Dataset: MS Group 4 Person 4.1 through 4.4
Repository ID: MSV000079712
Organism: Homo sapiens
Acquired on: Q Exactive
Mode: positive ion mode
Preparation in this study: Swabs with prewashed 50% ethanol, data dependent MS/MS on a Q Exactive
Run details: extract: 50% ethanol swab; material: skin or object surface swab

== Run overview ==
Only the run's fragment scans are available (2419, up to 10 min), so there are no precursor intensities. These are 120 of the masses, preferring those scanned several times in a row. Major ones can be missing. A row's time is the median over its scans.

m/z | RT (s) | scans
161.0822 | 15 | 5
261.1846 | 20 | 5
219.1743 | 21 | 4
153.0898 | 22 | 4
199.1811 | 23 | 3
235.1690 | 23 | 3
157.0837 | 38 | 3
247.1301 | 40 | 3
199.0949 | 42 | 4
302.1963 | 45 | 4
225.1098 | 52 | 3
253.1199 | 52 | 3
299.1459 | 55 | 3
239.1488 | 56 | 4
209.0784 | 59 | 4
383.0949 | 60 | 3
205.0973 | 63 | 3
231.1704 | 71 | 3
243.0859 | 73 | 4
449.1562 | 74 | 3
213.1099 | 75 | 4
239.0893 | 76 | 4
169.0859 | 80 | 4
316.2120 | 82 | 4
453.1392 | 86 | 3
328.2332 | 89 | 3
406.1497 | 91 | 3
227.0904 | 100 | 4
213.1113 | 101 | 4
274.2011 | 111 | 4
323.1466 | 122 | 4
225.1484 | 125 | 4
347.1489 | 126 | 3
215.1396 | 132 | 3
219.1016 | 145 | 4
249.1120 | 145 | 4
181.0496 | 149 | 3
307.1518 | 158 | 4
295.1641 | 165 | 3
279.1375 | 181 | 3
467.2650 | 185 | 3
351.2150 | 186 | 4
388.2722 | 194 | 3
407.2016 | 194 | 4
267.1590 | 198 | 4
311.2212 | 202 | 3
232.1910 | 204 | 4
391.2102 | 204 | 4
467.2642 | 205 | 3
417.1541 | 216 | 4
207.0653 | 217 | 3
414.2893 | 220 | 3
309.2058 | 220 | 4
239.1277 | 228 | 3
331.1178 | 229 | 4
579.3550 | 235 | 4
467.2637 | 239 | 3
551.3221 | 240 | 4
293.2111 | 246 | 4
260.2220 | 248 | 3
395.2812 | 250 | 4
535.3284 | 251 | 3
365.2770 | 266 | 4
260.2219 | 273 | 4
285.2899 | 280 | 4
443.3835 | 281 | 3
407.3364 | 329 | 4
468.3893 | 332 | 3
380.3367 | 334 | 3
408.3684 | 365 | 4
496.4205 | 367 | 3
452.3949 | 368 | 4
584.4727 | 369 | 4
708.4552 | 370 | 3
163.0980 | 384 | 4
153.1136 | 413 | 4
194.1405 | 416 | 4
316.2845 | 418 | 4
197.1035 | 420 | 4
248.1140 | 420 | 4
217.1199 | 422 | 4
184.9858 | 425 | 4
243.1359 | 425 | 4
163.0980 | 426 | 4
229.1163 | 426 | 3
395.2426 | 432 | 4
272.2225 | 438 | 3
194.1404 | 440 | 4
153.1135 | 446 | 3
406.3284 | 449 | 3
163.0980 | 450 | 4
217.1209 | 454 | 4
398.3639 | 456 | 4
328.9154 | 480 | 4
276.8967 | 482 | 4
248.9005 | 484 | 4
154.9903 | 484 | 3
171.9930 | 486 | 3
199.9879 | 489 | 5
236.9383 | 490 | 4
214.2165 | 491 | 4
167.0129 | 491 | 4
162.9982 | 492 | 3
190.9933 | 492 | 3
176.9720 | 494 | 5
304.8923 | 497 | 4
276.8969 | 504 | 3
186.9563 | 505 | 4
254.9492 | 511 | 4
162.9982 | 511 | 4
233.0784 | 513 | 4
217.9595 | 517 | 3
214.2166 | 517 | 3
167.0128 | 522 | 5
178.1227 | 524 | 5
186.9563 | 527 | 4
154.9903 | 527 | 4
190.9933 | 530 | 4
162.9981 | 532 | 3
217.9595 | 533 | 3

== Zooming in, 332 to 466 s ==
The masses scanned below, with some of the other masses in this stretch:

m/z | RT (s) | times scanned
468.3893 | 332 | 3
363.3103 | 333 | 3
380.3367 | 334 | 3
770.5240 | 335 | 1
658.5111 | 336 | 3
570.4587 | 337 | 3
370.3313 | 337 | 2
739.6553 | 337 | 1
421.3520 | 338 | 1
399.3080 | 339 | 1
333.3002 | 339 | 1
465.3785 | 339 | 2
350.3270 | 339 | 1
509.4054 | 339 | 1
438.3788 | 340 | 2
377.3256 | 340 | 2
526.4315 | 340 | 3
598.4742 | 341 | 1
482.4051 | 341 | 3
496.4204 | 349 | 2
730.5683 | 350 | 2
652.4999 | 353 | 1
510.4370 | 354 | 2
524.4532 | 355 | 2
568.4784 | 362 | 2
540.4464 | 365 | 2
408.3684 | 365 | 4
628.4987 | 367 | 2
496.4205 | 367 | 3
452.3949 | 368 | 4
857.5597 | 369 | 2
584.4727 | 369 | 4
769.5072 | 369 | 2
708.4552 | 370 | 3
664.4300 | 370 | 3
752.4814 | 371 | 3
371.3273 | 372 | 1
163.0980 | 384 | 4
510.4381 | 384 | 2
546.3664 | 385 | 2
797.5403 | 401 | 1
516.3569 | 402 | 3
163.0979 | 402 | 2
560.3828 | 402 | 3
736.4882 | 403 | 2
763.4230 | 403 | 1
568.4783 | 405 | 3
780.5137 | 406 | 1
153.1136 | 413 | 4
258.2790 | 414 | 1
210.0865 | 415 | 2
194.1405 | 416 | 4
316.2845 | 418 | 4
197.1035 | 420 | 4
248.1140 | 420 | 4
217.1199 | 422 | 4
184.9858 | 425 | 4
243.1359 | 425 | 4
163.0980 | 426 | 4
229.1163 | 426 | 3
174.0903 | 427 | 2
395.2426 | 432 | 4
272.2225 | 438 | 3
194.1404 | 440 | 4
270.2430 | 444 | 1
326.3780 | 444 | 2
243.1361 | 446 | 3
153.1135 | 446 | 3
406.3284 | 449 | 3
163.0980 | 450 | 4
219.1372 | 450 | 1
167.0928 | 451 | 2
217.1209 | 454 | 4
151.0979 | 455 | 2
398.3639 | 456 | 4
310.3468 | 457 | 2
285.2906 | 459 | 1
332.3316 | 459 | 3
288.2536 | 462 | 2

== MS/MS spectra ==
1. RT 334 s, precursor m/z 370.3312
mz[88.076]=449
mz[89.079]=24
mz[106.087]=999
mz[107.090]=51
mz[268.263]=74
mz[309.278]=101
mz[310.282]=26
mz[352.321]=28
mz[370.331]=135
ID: C22H43NO3, [M+H]+: FA 18:1 amide of diethanolamine or an isomer (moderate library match). The chain is known only by its carbons and double bonds. Class: N-acyl amide.
Peaks: 370.331 C22H44NO3+ (precursor); 352.321 C22H42NO2+ (loss of H2O); 309.278 C20H37O2+ (loss of C2H7NO); 106.087 C4H12NO2+; 88.076 C4H10NO+

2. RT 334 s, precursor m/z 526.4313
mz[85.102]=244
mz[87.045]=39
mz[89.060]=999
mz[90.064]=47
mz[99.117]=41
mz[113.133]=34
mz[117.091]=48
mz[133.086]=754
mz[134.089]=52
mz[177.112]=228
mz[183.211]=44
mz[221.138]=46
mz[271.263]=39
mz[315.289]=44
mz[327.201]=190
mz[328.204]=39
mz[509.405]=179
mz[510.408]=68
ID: Ion C27H60NO8+, likely [M+NH4]+ of C27H56O8; structure open. Likely class: Organooxygen compounds.
Peaks: 509.405 C27H57O8+ (loss of NH3); 327.201 C14H31O8+; 183.211 C13H27+; 117.091 C6H13O2+; 99.117 C7H15+; 85.102 C6H13+
Structure candidates for C27H56O8 [M+NH4]+, most likely first: CCCCCCCCCCCCCOCCOCCOCCOCCOCCOCCOCCO (19%); CCCCCCCCCCCC(C)OCCOCCOCCOCCOCCOCCOCCO (in silico) (10%); none of these (71%)

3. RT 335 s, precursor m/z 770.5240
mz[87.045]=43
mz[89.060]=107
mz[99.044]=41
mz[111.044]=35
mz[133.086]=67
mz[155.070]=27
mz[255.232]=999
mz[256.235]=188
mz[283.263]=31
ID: Tentative composition C36H77NNaO14+. This ion alone may not settle the call.
Peaks: 255.232 C16H31O2+; 133.086 C6H13O3+; 99.044 C5H7O2+; 89.060 C4H9O2+; 87.045 C4H7O2+

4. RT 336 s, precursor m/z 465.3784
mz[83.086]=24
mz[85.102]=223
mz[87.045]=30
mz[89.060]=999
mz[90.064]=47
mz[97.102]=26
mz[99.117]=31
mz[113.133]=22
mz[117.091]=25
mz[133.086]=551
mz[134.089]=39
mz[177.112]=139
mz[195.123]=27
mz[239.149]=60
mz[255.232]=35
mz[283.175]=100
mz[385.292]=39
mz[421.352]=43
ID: Ion C25H53O7+, likely [M+H]+ of C25H52O7; structure open. Likely class: Organooxygen compounds.
Peaks: 421.352 C23H49O6+ (loss of C2H4O); 283.175 C12H27O7+; 239.149 C10H23O6+; 85.102 C6H13+

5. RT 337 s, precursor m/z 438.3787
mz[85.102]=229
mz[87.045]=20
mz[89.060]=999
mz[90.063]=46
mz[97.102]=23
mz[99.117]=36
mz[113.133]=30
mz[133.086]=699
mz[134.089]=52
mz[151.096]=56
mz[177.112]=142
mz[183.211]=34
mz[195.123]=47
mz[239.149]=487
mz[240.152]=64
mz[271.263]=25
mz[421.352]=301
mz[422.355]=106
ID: Ion C23H52NO6+, likely [M+NH4]+ of C23H48O6; structure open. Likely class: Organooxygen compounds.
Peaks: 421.352 C23H49O6+ (loss of NH3); 239.149 C10H23O6+; 195.123 C8H19O5+; 151.096 C6H15O4+; 85.102 C6H13+

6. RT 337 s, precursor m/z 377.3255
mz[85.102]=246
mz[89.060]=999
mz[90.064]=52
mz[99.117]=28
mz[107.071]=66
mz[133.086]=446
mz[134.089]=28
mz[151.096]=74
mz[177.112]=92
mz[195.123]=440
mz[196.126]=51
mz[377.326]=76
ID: Composition C21H45O5+; not identified further. Likely class: Organooxygen compounds.
Peaks: 377.326 C21H45O5+ (precursor); 195.123 C8H19O5+; 151.096 C6H15O4+; 107.071 C4H11O3+; 85.102 C6H13+

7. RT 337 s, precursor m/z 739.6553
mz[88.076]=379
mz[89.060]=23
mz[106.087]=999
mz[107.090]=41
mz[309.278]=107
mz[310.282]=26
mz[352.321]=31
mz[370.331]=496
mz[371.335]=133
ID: Elutes with scan 1, and together they fit one molecule, C22H43NO3, as [M+H]+ there and [2M+H]+ here. That would make the ion C44H87N2O6+.
Peaks: 370.331 C22H44NO3+; 309.278 C20H37O2+; 106.087 C4H12NO2+; 88.076 C4H10NO+

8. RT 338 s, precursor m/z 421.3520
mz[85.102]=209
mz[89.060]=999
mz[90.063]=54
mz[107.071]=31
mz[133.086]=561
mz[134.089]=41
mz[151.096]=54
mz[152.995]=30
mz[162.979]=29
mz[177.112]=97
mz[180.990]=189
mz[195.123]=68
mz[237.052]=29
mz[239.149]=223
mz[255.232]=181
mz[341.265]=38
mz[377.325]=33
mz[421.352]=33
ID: Appears at about the same time as scan 5, and the two masses fit one molecule, C23H48O6, as [M+NH4]+ there and [M+H]+ here. The ion is then C23H49O6+.
Peaks: 421.352 C23H49O6+ (precursor); 239.149 C10H23O6+; 195.123 C8H19O5+; 151.096 C6H15O4+; 85.102 C6H13+

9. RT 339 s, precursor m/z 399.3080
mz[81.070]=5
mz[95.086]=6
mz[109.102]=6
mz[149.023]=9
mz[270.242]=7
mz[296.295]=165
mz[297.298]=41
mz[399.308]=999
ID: Composition C21H44NaO5+; not identified further. This ion alone may not settle the call.

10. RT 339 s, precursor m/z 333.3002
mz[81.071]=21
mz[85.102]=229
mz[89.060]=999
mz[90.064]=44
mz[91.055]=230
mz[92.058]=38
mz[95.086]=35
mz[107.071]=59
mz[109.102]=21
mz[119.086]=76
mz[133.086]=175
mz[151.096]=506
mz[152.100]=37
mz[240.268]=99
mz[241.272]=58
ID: Composition C19H41O4+; not identified further. Likely class: Organooxygen compounds.
Peaks: 151.096 C6H15O4+; 119.086 C9H11+; 107.071 C4H11O3+; 91.055 C7H7+; 85.102 C6H13+

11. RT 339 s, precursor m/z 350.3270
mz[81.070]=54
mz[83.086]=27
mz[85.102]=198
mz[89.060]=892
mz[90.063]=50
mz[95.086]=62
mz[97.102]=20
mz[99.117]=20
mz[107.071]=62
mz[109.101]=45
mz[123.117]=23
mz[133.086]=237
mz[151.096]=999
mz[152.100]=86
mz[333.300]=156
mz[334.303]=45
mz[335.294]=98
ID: Tentatively 2-[2-(2-tridecoxyethoxy)ethoxy]ethanol, CCCCCCCCCCCCCOCCOCCOCCO or a related isomer (C19H40O4, [M+NH4]+). Likely class: Organooxygen compounds.
Peaks: 333.300 C19H41O4+ (loss of NH3); 151.096 C6H15O4+; 109.101 C8H13+; 107.071 C4H11O3+; 95.086 C7H11+; 85.102 C6H13+; 81.070 C6H9+

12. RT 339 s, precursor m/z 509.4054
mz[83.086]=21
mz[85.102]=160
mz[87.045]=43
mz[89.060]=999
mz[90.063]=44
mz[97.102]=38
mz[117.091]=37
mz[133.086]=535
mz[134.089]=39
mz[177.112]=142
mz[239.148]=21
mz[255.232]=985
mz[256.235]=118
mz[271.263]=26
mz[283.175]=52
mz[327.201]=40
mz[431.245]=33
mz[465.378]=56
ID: Appears at about the same time as scan 2, and the two masses fit one molecule, C27H56O8, as [M+NH4]+ there and [M+H]+ here. That would make the ion C27H57O8+.
Peaks: 465.378 C25H53O7+ (loss of C2H4O); 283.175 C12H27O7+; 255.232 C16H31O2+; 87.045 C4H7O2+; 85.102 C6H13+
Structure candidates for C27H56O8 [M+H]+, most likely first: CCCCCCCCCCCCCOCCOCCOCCOCCOCCOCCOCCO (11%); CC(C)CCCCCCCCCCOCCOCCOCCOCCOCCOCCOCCO (5%); none of these (84%)

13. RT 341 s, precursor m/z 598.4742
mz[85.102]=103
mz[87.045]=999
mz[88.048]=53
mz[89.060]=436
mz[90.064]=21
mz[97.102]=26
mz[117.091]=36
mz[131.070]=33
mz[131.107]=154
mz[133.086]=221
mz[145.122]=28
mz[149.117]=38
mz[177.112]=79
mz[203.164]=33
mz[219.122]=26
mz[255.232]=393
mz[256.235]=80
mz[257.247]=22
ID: Small ions: 133.086 C6H13O3+, 131.107 C7H15O2+, 89.060 C4H9O2+, 87.045 C4H7O2+, 85.102 C6H13+. No confident formula. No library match.

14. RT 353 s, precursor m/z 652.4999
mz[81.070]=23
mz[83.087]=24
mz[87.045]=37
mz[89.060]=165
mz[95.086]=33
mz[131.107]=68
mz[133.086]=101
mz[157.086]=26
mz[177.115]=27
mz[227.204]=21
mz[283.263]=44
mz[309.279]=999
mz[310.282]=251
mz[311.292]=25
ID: Tentatively CCCCCCCCC=CCCCCCCCC(=O)OCCOCCOCCOCCOCCOCCOCCOCCO or a related isomer (C34H66O10, [M+NH4]+). Likely class: Fatty Acyls.
Peaks: 309.279 C20H37O2+; 283.263 C18H35O2+; 131.107 C7H15O2+

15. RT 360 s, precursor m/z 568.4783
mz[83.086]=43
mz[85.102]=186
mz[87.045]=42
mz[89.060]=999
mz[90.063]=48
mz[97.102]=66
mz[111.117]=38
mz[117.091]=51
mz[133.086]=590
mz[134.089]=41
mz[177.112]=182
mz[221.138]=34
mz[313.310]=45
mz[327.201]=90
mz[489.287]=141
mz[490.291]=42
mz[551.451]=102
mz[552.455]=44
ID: Tentatively CCCCCCCCCCCCCCCCOCCOCCOCCOCCOCCOCCOCCO or a related isomer (C30H62O8, [M+NH4]+). Likely class: Organooxygen compounds.
Peaks: 551.451 C30H63O8+ (loss of NH3); 327.201 C14H31O8+; 117.091 C6H13O2+; 97.102 C7H13+; 87.045 C4H7O2+; 85.102 C6H13+; 83.086 C6H11+
Structure candidates for C30H62O8 [M+NH4]+, most likely first: CCCCCCCCCCCCCCCCOCCOCCOCCOCCOCCOCCOCCO (40%); none of these (60%)

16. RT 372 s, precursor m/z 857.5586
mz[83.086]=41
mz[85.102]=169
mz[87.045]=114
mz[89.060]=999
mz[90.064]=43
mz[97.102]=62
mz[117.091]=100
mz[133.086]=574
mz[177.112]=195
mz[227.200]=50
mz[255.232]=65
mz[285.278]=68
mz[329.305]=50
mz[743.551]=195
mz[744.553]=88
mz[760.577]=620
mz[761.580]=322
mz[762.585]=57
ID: Small ions: 133.086 C6H13O3+, 117.091 C6H13O2+, 97.102 C7H13+, 89.060 C4H9O2+, 87.045 C4H7O2+, 85.102 C6H13+. No confident formula. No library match.

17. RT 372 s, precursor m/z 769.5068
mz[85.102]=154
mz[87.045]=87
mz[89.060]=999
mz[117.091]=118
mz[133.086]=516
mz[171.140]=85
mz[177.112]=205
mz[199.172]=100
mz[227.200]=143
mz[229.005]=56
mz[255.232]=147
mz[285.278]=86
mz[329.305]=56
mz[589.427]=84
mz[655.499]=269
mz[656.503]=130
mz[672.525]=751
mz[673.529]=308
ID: Small ions: 133.086 C6H13O3+, 117.091 C6H13O2+, 89.060 C4H9O2+, 85.102 C6H13+. No confident formula. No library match.

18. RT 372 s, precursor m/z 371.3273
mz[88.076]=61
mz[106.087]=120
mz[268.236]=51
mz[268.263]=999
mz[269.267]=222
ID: Tentative composition C21H43N2O3+.
Peaks: 268.263 C17H34NO+; 106.087 C4H12NO2+; 88.076 C4H10NO+

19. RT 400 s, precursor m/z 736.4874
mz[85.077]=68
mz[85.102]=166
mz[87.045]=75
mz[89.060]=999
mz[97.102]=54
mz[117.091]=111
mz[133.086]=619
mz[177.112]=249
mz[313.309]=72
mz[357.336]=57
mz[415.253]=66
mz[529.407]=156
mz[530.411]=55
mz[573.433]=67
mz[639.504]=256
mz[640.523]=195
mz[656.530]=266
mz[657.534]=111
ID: Tentatively CCCCCCCCCCCCCCCCOCCOCCOCCOCCOCCOCCOCCOCCOCCOS(=O)(=O)O or a related isomer (C34H70O13S, [M+NH4]+).
Peaks: 639.504 C34H71O10+ (loss of H3NO3S); 415.253 C18H39O10+; 357.336 C22H45O3+; 313.309 C20H41O2+; 177.112 C8H17O4+; 133.086 C6H13O3+; 117.091 C6H13O2+; 97.102 C7H13+; 89.060 C4H9O2+; 87.045 C4H7O2+; 85.102 C6H13+

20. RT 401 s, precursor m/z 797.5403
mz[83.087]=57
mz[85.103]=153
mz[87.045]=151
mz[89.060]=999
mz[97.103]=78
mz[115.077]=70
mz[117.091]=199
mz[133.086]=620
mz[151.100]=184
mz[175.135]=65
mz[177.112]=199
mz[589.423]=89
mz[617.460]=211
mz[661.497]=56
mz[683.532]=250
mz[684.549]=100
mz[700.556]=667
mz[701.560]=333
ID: Tentative composition C36H81N2O14S+. This ion alone may not settle the call.
Peaks: 177.112 C8H17O4+; 151.100 C9H13NO+•; 133.086 C6H13O3+; 117.091 C6H13O2+; 89.060 C4H9O2+; 87.045 C4H7O2+; 83.087 C6H11+

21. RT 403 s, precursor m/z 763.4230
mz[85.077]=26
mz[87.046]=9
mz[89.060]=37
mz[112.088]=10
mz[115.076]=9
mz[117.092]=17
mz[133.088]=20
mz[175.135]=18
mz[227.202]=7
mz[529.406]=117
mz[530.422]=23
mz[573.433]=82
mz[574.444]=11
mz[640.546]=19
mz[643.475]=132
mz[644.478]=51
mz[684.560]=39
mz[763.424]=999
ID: Comes out with scan 19, and the two masses fit one molecule, C34H70O13S, as [M+NH4]+ there and [M+2Na-H]+ here. Going by this scan only: Small ions: 115.076 C6H11O2+, 89.060 C4H9O2+. No confident formula. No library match.

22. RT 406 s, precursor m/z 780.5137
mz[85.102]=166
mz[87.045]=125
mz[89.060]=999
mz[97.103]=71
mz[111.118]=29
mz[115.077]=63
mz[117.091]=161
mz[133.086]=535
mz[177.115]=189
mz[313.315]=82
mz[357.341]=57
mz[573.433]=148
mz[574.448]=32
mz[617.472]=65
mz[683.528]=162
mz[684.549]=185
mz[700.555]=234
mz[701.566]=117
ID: Tentative composition C36H78NO14S+. A better scan would help confirm this.
Peaks: 683.528 C36H75O11+ (loss of H3NO3S); 177.115 C11H15NO+•; 133.086 C6H13O3+; 117.091 C6H13O2+; 89.060 C4H9O2+; 85.102 C6H13+
Structure candidates for C36H74O14S [M+NH4]+, most likely first: CCCCCCCCCCCCCCCCOCCOCCOCCOCCOCCOCCOCCOCCOCCOCCOS(=O)(=O)O (31%); none of these (69%)

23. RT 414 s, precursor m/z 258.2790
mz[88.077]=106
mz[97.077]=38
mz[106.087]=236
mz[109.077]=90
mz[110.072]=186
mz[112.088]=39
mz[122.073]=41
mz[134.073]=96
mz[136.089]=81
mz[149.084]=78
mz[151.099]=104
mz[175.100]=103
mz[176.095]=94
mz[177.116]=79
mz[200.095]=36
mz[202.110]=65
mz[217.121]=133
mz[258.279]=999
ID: No confident formula. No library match.

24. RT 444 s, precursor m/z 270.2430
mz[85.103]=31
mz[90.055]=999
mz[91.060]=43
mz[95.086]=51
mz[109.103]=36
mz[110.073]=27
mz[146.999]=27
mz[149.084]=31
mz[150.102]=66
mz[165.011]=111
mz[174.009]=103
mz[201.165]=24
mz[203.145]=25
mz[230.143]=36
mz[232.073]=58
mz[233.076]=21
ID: Ion C16H32NO2+, likely [M+H]+ of C16H31NO2; structure open. Likely class: Carboxylic acids and derivatives.
Peaks: 95.086 C7H11+; 90.055 C3H8NO2+

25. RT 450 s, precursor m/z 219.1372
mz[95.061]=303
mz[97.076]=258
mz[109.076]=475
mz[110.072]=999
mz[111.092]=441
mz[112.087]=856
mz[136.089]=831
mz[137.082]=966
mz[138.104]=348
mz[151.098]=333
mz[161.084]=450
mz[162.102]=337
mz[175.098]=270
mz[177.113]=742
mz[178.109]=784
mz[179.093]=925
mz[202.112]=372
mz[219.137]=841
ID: The ion at 110.072 would be the monomer if this is a proton-bound dimer. Losses from the precursor: NH3 to 202.112. Small ions: 162.102 C9H12N3+, 151.098 C7H11N4+, 137.082 C6H9N4+, 111.092 C6H11N2+, 110.072 C5H8N3+, 97.076 C5H9N2+. No confident formula. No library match.

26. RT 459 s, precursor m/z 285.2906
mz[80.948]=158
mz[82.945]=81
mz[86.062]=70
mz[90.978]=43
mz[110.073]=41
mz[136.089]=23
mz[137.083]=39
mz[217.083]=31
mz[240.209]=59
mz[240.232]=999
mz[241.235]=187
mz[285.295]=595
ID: Losses from the precursor: C2H7N to 240.232. Tentative formulas, best first: C17H37N2O+, score 0.14. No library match.

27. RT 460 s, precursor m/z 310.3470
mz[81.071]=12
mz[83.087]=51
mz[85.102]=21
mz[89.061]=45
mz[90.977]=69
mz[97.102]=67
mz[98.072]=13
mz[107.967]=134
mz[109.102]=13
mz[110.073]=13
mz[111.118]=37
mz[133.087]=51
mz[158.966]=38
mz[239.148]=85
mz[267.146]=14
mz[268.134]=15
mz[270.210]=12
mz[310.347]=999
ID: Small ions: 109.102 C8H13+, 97.102 C7H13+. No confident formula. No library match.

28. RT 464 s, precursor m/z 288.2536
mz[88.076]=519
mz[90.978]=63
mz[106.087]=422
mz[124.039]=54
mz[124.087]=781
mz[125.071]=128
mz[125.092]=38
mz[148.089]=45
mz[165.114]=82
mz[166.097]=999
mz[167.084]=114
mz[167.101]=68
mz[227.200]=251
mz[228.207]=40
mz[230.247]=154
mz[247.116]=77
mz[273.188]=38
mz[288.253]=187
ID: Composition C16H34NO3+; not identified further.

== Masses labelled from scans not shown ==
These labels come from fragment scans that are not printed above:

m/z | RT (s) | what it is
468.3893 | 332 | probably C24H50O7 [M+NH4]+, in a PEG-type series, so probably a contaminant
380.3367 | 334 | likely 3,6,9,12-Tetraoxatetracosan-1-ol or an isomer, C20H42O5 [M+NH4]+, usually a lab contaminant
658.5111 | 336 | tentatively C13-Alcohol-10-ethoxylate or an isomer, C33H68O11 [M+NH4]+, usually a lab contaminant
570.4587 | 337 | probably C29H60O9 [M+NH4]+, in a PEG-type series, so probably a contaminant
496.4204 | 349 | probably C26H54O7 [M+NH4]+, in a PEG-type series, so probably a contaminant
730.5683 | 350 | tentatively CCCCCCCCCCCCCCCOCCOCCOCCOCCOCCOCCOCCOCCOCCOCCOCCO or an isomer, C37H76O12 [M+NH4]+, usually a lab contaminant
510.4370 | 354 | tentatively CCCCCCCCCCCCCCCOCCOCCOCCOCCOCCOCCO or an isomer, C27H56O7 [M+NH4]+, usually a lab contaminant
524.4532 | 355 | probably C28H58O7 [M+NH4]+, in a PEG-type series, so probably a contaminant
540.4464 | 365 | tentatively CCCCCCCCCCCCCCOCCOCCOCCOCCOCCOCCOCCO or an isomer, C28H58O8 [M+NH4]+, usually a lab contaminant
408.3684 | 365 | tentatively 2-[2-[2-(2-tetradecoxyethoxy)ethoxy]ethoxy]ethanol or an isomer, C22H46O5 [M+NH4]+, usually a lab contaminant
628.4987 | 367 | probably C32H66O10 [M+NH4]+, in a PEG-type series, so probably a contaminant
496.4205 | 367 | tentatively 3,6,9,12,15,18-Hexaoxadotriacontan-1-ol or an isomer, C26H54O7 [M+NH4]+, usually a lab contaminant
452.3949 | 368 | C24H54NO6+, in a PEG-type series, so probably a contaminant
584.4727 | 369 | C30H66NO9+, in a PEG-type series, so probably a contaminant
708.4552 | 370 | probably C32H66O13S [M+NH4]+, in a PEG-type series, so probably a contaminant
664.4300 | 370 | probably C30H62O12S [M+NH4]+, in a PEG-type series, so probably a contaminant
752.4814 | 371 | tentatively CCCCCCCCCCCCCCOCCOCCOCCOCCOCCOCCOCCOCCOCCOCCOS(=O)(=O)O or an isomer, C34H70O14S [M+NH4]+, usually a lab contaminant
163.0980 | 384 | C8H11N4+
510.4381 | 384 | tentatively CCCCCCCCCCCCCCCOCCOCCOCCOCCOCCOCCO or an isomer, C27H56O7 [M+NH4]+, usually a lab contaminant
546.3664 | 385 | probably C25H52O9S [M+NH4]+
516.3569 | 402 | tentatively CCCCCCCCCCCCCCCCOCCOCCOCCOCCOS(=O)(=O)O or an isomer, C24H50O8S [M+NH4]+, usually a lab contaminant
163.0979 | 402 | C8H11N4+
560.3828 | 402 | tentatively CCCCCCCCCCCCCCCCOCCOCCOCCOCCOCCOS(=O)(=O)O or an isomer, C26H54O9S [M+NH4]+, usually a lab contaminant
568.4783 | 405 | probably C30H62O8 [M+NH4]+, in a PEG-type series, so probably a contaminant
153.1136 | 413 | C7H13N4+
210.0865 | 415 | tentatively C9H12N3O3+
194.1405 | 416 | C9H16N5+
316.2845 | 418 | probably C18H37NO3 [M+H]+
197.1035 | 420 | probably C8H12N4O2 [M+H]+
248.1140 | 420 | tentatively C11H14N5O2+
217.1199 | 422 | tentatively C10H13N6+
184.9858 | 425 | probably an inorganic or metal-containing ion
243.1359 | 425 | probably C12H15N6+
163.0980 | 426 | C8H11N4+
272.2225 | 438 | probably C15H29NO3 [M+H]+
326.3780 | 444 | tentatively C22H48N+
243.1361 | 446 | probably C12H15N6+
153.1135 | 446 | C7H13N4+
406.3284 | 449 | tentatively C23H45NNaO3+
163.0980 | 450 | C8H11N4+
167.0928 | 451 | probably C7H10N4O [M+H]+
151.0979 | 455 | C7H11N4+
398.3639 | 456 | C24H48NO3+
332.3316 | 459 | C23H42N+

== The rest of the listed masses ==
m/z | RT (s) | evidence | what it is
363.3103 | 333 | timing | probably [M+H]+ of the molecule that gives 380.3367 (likely 3,6,9,12-Tetraoxatetracosan-1-ol or an isomer), usually a lab contaminant
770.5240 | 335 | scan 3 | tentatively C36H77NNaO14+
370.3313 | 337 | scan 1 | tentatively FA 18:1 amide of diethanolamine or an isomer, C22H43NO3 [M+H]+, usually a lab contaminant
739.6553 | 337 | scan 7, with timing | probably [2M+H]+ of the molecule that gives 370.3313 (tentatively FA 18:1 amide of diethanolamine or an isomer), usually a lab contaminant
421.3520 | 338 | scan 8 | probably C23H48O6 [M+H]+, in a PEG-type series, so probably a contaminant
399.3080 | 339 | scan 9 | probably C21H44NaO5+
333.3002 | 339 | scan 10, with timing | probably [M+H]+ of the molecule that gives 350.3270 (tentatively 2-[2-(2-tridecoxyethoxy)ethoxy]ethanol or an isomer), usually a lab contaminant
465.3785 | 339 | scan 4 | probably C25H52O7 [M+H]+, in a PEG-type series, so probably a contaminant
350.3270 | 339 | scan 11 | tentatively 2-[2-(2-tridecoxyethoxy)ethoxy]ethanol or an isomer, C19H40O4 [M+NH4]+, usually a lab contaminant
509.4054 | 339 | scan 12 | probably C27H56O8 [M+H]+, in a PEG-type series, so probably a contaminant
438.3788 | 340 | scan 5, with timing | probably [M+NH4]+ of the molecule that gives 421.3520 (C23H48O6), in a PEG-type series, so probably a contaminant
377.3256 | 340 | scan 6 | C21H45O5+, in a PEG-type series, so probably a contaminant
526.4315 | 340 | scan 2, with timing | probably [M+NH4]+ of the molecule that gives 509.4054 (C27H56O8), in a PEG-type series, so probably a contaminant
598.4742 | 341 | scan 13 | unlabelled
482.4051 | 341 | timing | probably [M+NH4]+ of the molecule that gives 465.3785 (C25H52O7), in a PEG-type series, so probably a contaminant
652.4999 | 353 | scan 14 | tentatively CCCCCCCCC=CCCCCCCCC(=O)OCCOCCOCCOCCOCCOCCOCCOCCO or an isomer, C34H66O10 [M+NH4]+, usually a lab contaminant
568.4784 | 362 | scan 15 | tentatively CCCCCCCCCCCCCCCCOCCOCCOCCOCCOCCOCCOCCO or an isomer, C30H62O8 [M+NH4]+, usually a lab contaminant
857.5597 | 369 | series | likely a PEG-type polymer or detergent, one of a series 44.026 Da apart in neutral mass
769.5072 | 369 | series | likely a PEG-type polymer or detergent, one of a series 44.026 Da apart in neutral mass
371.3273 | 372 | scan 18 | tentatively C21H43N2O3+
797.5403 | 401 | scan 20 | tentatively C36H81N2O14S+
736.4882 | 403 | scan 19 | tentatively CCCCCCCCCCCCCCCCOCCOCCOCCOCCOCCOCCOCCOCCOCCOS(=O)(=O)O or an isomer, C34H70O13S [M+NH4]+, usually a lab contaminant
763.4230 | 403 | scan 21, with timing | probably [M+2Na-H]+ of the molecule that gives 736.4882 (C34H70O13S), usually a lab contaminant
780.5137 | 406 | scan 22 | tentatively C36H78NO14S+, in a PEG-type series, so probably a contaminant
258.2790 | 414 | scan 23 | unlabelled
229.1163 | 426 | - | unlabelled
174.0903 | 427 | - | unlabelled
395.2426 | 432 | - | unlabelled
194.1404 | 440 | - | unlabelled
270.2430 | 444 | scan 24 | probably C16H31NO2 [M+H]+
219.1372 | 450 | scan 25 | unlabelled
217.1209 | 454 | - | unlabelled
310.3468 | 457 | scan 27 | unlabelled
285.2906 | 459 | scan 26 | unlabelled
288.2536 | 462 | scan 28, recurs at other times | probably C16H34NO3+ (perhaps background, or a peak's tail)

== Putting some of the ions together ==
- At 334 s, 2 masses probably come from one molecule, likely 3,6,9,12-Tetraoxatetracosan-1-ol or an isomer (C20H42O5), usually a lab contaminant: 380.3367 [M+NH4]+ and 363.3103 [M+H]+.
- At 337 s, 2 masses probably come from one molecule, tentatively FA 18:1 amide of diethanolamine or an isomer (C22H43NO3), usually a lab contaminant: 370.3313 [M+H]+ and 739.6553 [2M+H]+.
- At 338 s, 2 masses probably come from one molecule, C23H48O6, in a PEG-type series, so probably a contaminant: 421.3520 [M+H]+ and 438.3788 [M+NH4]+.
- At 339 s, 2 masses probably come from one molecule, C25H52O7, in a PEG-type series, so probably a contaminant: 465.3785 [M+H]+ and 482.4051 [M+NH4]+.
- At 339 s, 2 masses probably come from one molecule, tentatively 2-[2-(2-tridecoxyethoxy)ethoxy]ethanol or an isomer (C19H40O4), usually a lab contaminant: 350.3270 [M+NH4]+ and 333.3002 [M+H]+.
- At 339 s, 2 masses probably come from one molecule, C27H56O8, in a PEG-type series, so probably a contaminant: 509.4054 [M+H]+ and 526.4315 [M+NH4]+.
- At 403 s, 2 masses probably come from one molecule, tentatively CCCCCCCCCCCCCCCCOCCOCCOCCOCCOCCOCCOCCOCCOCCOS(=O)(=O)O or an isomer (C34H70O13S), usually a lab contaminant: 736.4882 [M+NH4]+ and 763.4230 [M+2Na-H]+.